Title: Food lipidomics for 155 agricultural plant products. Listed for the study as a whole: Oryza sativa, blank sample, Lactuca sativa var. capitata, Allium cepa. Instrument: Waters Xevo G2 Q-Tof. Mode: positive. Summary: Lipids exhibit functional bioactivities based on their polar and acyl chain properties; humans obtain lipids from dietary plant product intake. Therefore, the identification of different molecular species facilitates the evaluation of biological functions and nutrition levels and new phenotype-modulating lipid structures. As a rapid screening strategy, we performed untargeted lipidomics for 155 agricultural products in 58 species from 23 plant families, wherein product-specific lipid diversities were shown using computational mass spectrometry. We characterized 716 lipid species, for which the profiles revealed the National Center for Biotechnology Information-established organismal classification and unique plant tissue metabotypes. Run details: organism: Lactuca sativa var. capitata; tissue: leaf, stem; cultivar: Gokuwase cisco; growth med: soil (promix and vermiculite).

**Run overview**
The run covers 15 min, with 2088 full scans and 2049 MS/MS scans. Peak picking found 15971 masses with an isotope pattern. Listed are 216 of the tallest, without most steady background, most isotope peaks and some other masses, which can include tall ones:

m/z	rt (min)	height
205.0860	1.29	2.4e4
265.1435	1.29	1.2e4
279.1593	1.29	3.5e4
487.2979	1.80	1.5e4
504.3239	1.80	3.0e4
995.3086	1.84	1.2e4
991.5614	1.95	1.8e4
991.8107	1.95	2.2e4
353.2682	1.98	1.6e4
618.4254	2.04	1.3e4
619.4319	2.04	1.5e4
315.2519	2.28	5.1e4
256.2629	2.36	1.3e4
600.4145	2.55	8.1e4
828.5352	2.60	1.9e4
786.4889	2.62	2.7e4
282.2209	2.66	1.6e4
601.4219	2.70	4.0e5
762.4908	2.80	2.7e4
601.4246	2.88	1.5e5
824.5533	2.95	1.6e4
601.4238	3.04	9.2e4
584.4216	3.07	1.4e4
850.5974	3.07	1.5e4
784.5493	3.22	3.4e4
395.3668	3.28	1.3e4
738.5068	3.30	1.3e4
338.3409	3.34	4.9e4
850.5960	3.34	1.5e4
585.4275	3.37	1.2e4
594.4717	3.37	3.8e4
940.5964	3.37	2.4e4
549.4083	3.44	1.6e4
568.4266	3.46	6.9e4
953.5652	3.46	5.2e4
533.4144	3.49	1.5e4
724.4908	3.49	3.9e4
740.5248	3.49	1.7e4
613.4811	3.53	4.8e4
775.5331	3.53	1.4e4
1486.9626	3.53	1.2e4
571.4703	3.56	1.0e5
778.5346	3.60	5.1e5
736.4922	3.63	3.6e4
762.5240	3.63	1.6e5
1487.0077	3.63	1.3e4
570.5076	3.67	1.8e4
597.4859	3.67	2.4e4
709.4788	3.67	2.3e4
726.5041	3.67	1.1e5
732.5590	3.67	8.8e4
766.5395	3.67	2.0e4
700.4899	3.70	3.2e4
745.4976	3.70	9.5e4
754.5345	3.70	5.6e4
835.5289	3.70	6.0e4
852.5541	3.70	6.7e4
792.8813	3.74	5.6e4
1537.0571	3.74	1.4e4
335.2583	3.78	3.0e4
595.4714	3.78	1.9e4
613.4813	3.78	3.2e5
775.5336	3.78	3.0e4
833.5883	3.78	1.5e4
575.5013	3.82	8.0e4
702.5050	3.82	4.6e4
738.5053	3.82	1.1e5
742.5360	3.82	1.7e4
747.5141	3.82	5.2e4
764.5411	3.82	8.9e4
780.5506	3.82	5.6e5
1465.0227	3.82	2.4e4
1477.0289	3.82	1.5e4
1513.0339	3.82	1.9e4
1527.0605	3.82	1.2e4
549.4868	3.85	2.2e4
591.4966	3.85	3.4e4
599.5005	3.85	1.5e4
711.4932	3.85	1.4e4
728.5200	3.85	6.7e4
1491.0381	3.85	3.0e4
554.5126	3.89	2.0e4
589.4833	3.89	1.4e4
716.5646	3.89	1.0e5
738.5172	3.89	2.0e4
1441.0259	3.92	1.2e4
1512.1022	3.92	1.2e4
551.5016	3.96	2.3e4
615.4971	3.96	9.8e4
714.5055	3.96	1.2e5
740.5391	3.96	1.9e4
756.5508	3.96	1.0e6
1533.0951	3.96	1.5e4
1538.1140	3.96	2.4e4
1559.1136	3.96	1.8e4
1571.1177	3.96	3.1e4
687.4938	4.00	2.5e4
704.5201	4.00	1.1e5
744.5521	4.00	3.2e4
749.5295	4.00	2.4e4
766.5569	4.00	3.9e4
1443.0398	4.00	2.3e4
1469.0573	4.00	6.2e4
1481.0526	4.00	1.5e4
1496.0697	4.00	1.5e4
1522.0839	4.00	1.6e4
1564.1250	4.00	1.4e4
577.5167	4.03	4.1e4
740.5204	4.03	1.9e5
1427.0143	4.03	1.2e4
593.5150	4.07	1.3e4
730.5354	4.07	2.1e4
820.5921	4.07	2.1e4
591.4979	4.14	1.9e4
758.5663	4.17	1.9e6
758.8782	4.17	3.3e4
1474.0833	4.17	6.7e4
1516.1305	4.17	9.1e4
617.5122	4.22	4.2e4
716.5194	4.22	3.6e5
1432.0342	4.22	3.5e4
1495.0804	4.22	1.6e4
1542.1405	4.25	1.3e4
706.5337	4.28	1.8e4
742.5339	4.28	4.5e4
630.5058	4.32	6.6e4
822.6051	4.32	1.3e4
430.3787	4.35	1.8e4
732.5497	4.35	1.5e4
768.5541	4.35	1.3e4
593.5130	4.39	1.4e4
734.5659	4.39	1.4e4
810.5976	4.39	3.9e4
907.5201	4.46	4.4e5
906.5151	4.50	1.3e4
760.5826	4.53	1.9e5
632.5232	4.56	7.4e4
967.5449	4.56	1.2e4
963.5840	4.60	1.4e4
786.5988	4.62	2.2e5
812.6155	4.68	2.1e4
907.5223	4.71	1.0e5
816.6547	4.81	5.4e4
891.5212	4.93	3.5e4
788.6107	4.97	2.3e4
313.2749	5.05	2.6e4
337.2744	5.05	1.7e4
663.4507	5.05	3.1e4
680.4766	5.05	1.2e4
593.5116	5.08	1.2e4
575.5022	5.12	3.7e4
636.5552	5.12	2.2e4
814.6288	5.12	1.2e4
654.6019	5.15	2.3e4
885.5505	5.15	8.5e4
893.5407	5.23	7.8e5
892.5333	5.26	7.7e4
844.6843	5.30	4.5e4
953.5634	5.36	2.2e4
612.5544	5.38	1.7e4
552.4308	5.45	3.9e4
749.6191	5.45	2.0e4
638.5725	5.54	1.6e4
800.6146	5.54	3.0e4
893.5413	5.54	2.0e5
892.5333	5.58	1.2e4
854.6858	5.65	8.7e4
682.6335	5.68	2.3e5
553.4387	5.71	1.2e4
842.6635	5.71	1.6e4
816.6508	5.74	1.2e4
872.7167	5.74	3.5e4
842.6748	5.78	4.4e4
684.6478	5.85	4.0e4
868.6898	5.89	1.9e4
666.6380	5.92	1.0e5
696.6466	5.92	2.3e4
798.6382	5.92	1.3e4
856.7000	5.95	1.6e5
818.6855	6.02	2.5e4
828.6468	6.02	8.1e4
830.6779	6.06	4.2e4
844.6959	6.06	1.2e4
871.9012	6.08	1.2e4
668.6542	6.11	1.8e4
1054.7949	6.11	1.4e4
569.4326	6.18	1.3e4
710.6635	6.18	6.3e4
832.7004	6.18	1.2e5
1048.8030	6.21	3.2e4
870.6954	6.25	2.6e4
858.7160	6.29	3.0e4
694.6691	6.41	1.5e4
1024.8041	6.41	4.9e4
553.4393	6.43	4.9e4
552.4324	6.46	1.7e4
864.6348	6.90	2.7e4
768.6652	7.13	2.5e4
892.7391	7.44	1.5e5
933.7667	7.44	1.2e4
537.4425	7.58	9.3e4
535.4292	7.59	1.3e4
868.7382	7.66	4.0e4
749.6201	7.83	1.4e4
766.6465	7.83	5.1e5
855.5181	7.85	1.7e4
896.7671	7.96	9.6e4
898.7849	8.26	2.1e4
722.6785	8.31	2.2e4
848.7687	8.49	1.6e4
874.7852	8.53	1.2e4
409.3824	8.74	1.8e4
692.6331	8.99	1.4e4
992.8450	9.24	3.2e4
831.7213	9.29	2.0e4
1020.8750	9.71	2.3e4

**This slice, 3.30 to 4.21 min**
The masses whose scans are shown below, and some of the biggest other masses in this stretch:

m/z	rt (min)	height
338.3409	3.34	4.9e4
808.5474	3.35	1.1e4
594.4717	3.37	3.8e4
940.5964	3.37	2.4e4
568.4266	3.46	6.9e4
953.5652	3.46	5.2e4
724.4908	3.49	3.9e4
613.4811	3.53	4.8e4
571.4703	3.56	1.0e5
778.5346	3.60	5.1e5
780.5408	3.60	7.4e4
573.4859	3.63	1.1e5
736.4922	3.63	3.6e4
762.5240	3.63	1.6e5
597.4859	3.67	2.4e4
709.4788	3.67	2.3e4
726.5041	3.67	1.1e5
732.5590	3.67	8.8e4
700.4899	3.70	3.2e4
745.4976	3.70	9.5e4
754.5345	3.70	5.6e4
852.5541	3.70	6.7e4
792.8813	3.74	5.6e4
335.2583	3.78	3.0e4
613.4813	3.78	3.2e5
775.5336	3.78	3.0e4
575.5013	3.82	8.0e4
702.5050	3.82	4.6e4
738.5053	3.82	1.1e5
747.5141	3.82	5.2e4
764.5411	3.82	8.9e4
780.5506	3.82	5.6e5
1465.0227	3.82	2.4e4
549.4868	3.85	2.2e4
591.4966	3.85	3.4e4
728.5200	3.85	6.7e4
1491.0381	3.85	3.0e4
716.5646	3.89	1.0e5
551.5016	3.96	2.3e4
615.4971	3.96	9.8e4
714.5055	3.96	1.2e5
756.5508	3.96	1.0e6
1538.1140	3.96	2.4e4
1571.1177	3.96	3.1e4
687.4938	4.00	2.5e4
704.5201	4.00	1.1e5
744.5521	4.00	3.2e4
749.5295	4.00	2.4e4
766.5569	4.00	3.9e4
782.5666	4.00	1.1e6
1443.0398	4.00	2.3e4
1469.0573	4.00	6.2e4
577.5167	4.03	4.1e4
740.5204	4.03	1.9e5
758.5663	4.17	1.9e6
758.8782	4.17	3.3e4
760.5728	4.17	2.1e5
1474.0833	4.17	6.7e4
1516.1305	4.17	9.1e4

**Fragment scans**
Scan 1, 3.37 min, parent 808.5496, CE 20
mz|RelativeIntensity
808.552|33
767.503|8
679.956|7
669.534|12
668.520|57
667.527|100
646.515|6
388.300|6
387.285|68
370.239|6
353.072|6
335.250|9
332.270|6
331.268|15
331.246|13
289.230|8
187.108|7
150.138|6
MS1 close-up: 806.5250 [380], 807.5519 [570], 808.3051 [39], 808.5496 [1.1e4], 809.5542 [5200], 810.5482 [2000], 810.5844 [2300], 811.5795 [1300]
Ion formula probably C45H79NO9P+. A better scan would help confirm this.

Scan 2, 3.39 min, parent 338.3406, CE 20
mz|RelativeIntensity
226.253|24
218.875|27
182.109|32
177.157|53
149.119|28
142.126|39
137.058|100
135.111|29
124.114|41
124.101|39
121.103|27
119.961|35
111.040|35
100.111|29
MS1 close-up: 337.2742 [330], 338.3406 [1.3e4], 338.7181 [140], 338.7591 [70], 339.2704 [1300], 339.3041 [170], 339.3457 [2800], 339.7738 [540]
Composition C22H44NO+; not identified further. A better scan would help confirm this. Some main peaks are unassigned, so the spectrum may be mixed.

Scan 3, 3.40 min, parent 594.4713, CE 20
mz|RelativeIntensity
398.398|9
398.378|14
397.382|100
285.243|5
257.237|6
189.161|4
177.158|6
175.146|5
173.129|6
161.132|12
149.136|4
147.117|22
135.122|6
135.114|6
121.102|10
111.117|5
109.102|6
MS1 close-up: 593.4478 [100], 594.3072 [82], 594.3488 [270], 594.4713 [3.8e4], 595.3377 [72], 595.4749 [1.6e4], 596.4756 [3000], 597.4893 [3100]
[M+NH4]+ of C35H60O6; a weak lead is Daucosterol, CCC(CCC(C)C1CCC2C3CC=C4CC(OC5OC(CO)C(O)C(O)C5O)CCC4(C)C3CCC12C)C(C)C or something close to it. (p = 0.55). Likely class: Steroids and steroid derivatives.
Peaks: 109.102: C8H13+; 111.117: C8H15+; 147.117: C11H15+; 161.132: C12H17+; 285.243: C17H33O3+; 397.382: C29H49+ loss of C6H15NO6; 398.378: C28H48N+ loss of C7H16O6; 398.398: C25H52NO2+ loss of C10H12O4

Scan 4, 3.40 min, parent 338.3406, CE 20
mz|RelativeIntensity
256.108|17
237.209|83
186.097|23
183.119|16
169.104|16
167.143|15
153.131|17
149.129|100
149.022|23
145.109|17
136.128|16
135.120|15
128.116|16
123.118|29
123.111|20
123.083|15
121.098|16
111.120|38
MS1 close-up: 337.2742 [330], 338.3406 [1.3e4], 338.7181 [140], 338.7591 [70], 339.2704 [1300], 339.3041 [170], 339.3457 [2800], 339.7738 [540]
Composition C22H44NO+; not identified further. A better scan would help confirm this. Some main peaks are unassigned, so the spectrum may be mixed.

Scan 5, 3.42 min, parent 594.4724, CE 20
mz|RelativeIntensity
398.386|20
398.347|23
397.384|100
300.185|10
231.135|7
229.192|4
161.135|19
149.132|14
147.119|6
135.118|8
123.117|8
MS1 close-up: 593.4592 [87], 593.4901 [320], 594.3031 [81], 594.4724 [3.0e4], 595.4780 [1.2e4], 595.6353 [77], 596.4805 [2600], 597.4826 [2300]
[M+NH4]+ of C35H60O6; a weak lead is Daucosterol, CCC(CCC(C)C1CCC2C3CC=C4CC(OC5OC(CO)C(O)C(O)C5O)CCC4(C)C3CCC12C)C(C)C or something close to it. (p = 0.56).
Possible structures for C35H60O6 [M+NH4]+ (probability): Daucosterol, CCC(CCC(C)C1CCC2C3CC=C4CC(OC5OC(CO)C(O)C(O)C5O)CCC4(C)C3CCC12C)C(C)C (0.35); something else (0.65)
Peaks: 123.117: C9H15+; 149.132: C11H17+; 397.384: C29H49+ loss of C6H15NO6

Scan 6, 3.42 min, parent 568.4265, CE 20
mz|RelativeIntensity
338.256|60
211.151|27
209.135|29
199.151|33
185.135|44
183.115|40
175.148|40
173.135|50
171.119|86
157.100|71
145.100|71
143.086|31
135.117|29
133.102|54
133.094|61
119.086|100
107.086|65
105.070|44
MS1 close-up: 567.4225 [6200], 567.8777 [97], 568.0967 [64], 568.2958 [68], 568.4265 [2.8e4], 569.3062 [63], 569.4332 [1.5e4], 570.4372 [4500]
Ion formula probably C40H55O2+. The selected precursor is its M+1 isotope peak.

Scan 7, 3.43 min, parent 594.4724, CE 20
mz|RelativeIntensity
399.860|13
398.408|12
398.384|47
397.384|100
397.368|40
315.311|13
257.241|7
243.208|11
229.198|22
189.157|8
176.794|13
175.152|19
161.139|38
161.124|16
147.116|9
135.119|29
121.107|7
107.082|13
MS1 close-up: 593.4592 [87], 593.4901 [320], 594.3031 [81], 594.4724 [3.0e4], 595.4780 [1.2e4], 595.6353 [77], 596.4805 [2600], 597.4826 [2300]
[M+NH4]+ of C35H60O6; a weak lead is Daucosterol, CCC(CCC(C)C1CCC2C3CC=C4CC(OC5OC(CO)C(O)C(O)C5O)CCC4(C)C3CCC12C)C(C)C or something close to it.

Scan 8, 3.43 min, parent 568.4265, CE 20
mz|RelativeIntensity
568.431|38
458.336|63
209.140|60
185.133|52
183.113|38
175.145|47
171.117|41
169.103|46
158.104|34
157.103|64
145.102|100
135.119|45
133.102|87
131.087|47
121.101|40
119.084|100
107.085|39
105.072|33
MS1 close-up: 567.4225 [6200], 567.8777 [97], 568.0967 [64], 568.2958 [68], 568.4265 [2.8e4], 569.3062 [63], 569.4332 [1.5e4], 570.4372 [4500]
Ion formula probably C40H55O2+. The selected precursor is its M+1 isotope peak.

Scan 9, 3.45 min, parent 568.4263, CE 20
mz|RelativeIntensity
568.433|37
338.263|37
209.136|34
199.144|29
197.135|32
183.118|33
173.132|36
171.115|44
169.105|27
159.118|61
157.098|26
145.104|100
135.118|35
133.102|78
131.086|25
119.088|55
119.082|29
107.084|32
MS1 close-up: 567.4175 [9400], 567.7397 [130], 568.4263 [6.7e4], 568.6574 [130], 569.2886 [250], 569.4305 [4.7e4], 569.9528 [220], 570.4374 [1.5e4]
Ion formula probably C40H55O2+. The selected precursor is its M+1 isotope peak.

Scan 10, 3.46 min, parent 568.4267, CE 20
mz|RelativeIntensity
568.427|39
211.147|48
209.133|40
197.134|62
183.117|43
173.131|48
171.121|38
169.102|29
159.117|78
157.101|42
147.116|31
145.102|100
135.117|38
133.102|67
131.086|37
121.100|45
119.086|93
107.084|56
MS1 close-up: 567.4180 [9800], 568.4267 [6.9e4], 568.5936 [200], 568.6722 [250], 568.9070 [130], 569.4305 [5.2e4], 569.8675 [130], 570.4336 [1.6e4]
Small ions: 169.102 C13H13+, 159.117 C12H15+, 157.101 C12H13+, 135.117 C10H15+, 133.102 C10H13+, 131.086 C10H11+, 119.086 C9H11+. No formula scored well. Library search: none.

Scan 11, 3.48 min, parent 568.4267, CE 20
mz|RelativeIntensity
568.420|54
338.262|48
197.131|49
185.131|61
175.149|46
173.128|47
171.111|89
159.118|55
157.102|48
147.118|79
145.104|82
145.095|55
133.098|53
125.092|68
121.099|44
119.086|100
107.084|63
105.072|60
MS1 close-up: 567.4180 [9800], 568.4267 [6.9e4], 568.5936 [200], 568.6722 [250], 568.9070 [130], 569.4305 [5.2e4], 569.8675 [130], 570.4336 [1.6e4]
Small ions: 157.102 C12H13+, 119.086 C9H11+. No formula scored well. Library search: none.

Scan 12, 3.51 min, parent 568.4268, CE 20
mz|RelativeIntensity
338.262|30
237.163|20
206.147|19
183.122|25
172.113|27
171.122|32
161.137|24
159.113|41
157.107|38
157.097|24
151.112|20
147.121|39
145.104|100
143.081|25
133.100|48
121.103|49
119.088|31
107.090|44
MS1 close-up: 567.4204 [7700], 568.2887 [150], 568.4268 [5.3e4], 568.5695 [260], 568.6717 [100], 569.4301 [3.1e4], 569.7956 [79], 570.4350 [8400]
Small ions: 172.113 C12H14N+, 151.112 C10H15O+, 143.081 C6H11N2O2+. No formula scored well. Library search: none.

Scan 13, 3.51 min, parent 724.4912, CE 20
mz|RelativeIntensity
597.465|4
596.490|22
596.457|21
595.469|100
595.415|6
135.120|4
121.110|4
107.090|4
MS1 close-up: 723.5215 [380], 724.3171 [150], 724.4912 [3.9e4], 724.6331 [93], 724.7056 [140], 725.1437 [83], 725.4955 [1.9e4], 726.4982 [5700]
Likely formula C40H67O8P ([M+NH4]+, ion C40H71NO8P+).

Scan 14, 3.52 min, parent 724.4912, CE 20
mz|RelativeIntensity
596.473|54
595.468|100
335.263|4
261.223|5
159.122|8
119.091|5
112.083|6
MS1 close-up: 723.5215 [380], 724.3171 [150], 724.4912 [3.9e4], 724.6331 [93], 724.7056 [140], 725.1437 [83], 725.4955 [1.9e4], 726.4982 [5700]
Composition C40H71NO8P+; not identified further.

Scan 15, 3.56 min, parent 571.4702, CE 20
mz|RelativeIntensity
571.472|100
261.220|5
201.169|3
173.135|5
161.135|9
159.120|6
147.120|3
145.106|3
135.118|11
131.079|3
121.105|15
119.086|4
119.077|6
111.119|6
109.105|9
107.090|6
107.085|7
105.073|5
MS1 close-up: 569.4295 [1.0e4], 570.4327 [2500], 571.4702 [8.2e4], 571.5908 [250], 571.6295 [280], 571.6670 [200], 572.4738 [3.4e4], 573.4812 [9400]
Ion formula probably C37H63O4+.

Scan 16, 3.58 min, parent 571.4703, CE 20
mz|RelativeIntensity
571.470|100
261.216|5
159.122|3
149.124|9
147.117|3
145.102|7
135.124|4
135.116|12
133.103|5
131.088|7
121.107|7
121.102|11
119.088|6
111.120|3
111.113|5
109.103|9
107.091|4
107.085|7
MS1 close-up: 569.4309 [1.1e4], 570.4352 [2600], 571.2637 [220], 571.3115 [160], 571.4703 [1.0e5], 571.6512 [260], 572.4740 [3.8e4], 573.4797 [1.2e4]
Ion formula probably C37H63O4+.

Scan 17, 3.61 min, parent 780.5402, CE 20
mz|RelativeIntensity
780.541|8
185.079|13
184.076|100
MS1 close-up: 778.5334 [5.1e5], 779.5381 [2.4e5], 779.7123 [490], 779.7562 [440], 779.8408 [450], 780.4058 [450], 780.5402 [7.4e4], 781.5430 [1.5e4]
Probably PC 36:6, C44H76NO8P, as [M+H]+. The selected precursor is its M+2 isotope peak. (p = 0.76)

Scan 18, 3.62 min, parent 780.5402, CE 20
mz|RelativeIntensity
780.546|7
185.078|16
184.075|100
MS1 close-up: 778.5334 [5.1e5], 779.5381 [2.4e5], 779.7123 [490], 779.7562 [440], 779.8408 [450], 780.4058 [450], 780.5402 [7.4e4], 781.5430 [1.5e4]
Probably PC 36:6, C44H76NO8P, as [M+H]+. The selected precursor is its M+2 isotope peak. (p = 0.77)

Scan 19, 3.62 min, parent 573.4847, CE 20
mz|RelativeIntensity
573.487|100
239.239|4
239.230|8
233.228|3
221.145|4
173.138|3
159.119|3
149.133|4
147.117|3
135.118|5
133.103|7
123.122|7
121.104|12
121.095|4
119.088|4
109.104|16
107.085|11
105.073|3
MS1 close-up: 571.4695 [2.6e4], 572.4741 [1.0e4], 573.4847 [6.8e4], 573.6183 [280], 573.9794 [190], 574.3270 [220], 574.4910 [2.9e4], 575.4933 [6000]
Ion formula probably C37H65O4+. A better scan would help confirm this.

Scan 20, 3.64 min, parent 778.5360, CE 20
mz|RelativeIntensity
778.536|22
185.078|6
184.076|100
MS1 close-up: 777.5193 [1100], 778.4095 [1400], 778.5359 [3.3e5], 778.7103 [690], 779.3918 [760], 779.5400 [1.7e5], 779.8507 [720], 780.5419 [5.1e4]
Likely formula C44H76NO8P ([M+H]+, ion C44H77NO8P+). (p = 0.81). Likely class: Glycerophospholipids.
Peaks: 184.076: C12H10NO+; 778.536: C44H77NO8P+ (precursor)

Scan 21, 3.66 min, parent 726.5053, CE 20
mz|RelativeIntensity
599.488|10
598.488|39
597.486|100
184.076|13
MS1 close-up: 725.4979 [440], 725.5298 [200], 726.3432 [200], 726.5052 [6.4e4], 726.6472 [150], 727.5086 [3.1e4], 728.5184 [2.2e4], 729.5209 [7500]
Composition C40H73NO8P+; not identified further.

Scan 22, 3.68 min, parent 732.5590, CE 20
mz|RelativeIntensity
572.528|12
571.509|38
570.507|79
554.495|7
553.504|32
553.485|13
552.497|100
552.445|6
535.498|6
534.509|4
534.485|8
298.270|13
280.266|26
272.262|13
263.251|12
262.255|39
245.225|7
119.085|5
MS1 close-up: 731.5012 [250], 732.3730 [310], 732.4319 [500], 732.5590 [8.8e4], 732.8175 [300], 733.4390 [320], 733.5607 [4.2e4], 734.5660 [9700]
Likely formula C40H77NO10 ([M+H]+, ion C40H78NO10+). (p = 0.83).
Peaks: 119.085: C9H11+; 245.225: C18H29+; 262.255: C18H32N+; 534.485: C34H64NO3+ loss of C6H14O7; 552.445: C29H62NO8+ loss of C11H16O2; 552.497: C34H66NO4+ loss of C6H12O6; 554.495: C37H64NO2+; 570.507: C34H68NO5+ loss of C6H10O5; 572.528: C34H70NO5+ loss of C6H8O5

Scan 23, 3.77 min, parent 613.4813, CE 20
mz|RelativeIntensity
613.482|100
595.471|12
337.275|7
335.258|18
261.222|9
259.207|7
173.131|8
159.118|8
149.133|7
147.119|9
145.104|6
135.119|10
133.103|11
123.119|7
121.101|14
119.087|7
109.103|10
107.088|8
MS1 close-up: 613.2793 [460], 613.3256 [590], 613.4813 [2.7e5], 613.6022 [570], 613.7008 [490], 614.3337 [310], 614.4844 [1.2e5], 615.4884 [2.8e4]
Likely formula C39H64O5 ([M+H]+, ion C39H65O5+).

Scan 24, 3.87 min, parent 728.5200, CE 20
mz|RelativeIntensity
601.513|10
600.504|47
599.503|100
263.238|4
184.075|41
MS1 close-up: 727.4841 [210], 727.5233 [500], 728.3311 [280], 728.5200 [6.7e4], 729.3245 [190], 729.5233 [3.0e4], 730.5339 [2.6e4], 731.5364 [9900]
Ion formula probably C40H75NO8P+. (p = 0.64).
Peaks: 184.075: C12H10NO+; 263.238: C18H31O+; 599.503: C39H67O4+

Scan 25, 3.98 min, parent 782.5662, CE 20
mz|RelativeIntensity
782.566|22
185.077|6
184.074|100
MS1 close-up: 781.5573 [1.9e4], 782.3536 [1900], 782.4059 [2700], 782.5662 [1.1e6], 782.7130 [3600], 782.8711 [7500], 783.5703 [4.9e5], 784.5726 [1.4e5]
Likely formula C44H80NO8P ([M+H]+, ion C44H81NO8P+). (p = 0.89). Likely class: Glycerophospholipids.
Peaks: 184.074: C5H15NO4P+; 782.566: C44H81NO8P+ (precursor)

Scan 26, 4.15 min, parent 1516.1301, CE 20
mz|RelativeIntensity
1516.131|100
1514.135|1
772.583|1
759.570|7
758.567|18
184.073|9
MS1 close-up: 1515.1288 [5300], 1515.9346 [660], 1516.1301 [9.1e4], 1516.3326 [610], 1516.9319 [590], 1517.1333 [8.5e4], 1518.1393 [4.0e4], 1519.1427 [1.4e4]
Composition C84H161N2O16P2+; not identified further. This ion alone may not settle the call.

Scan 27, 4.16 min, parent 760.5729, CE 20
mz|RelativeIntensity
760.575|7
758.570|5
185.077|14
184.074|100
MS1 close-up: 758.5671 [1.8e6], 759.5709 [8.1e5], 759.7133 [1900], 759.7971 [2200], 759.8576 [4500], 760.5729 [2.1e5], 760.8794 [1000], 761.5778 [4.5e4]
Probably PC 34:2, C42H80NO8P, as [M+H]+. The selected precursor is its M+2 isotope peak. (p = 0.75)

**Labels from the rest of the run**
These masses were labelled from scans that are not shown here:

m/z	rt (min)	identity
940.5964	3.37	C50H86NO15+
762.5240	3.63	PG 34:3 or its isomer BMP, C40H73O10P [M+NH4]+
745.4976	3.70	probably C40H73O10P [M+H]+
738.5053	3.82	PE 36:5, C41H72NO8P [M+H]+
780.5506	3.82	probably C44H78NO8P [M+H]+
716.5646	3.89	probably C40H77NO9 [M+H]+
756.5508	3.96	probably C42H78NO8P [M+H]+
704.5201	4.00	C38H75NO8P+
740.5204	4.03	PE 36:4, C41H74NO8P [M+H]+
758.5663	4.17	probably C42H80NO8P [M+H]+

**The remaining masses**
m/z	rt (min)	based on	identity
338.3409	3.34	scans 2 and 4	probably C22H44NO+ (the spectrum may be mixed)
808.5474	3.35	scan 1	tentatively C45H79NO9P+
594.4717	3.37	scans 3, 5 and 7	tentatively Daucosterol or an isomer, C35H60O6 [M+NH4]+
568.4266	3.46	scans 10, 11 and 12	unassigned
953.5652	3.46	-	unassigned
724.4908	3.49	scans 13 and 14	probably C40H67O8P [M+NH4]+
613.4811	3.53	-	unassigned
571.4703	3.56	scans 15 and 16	tentatively C37H63O4+
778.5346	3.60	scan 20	probably C44H76NO8P [M+H]+
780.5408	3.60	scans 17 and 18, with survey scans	probably an isotope peak of 778.5346
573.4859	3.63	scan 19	tentatively C37H65O4+
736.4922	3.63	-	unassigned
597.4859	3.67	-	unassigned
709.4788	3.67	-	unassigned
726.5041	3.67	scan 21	probably C40H73NO8P+
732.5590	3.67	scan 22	probably C40H77NO10 [M+H]+
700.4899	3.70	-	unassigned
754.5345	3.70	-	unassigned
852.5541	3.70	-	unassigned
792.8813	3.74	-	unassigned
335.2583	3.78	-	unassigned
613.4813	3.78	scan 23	probably C39H64O5 [M+H]+
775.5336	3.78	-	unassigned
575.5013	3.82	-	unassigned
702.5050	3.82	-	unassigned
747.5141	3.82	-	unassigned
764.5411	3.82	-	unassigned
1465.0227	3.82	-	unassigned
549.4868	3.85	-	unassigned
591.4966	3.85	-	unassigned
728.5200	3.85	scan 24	tentatively C40H75NO8P+
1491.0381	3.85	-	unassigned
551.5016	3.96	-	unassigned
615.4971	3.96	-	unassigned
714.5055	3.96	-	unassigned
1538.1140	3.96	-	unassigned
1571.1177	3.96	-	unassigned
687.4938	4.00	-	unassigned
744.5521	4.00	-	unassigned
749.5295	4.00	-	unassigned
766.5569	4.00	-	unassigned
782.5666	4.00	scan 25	probably C44H80NO8P [M+H]+
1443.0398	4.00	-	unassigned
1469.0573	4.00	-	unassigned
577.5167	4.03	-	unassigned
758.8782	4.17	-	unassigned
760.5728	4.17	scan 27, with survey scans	probably an isotope peak of 758.5663
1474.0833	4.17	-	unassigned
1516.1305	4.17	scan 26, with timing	probably [2M+H]+ of the molecule that gives 758.5663 (C42H80NO8P)

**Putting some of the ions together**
- At 4.17 min, 2 masses probably come from one molecule, C42H80NO8P: 758.5663 [M+H]+ and 1516.1305 [2M+H]+.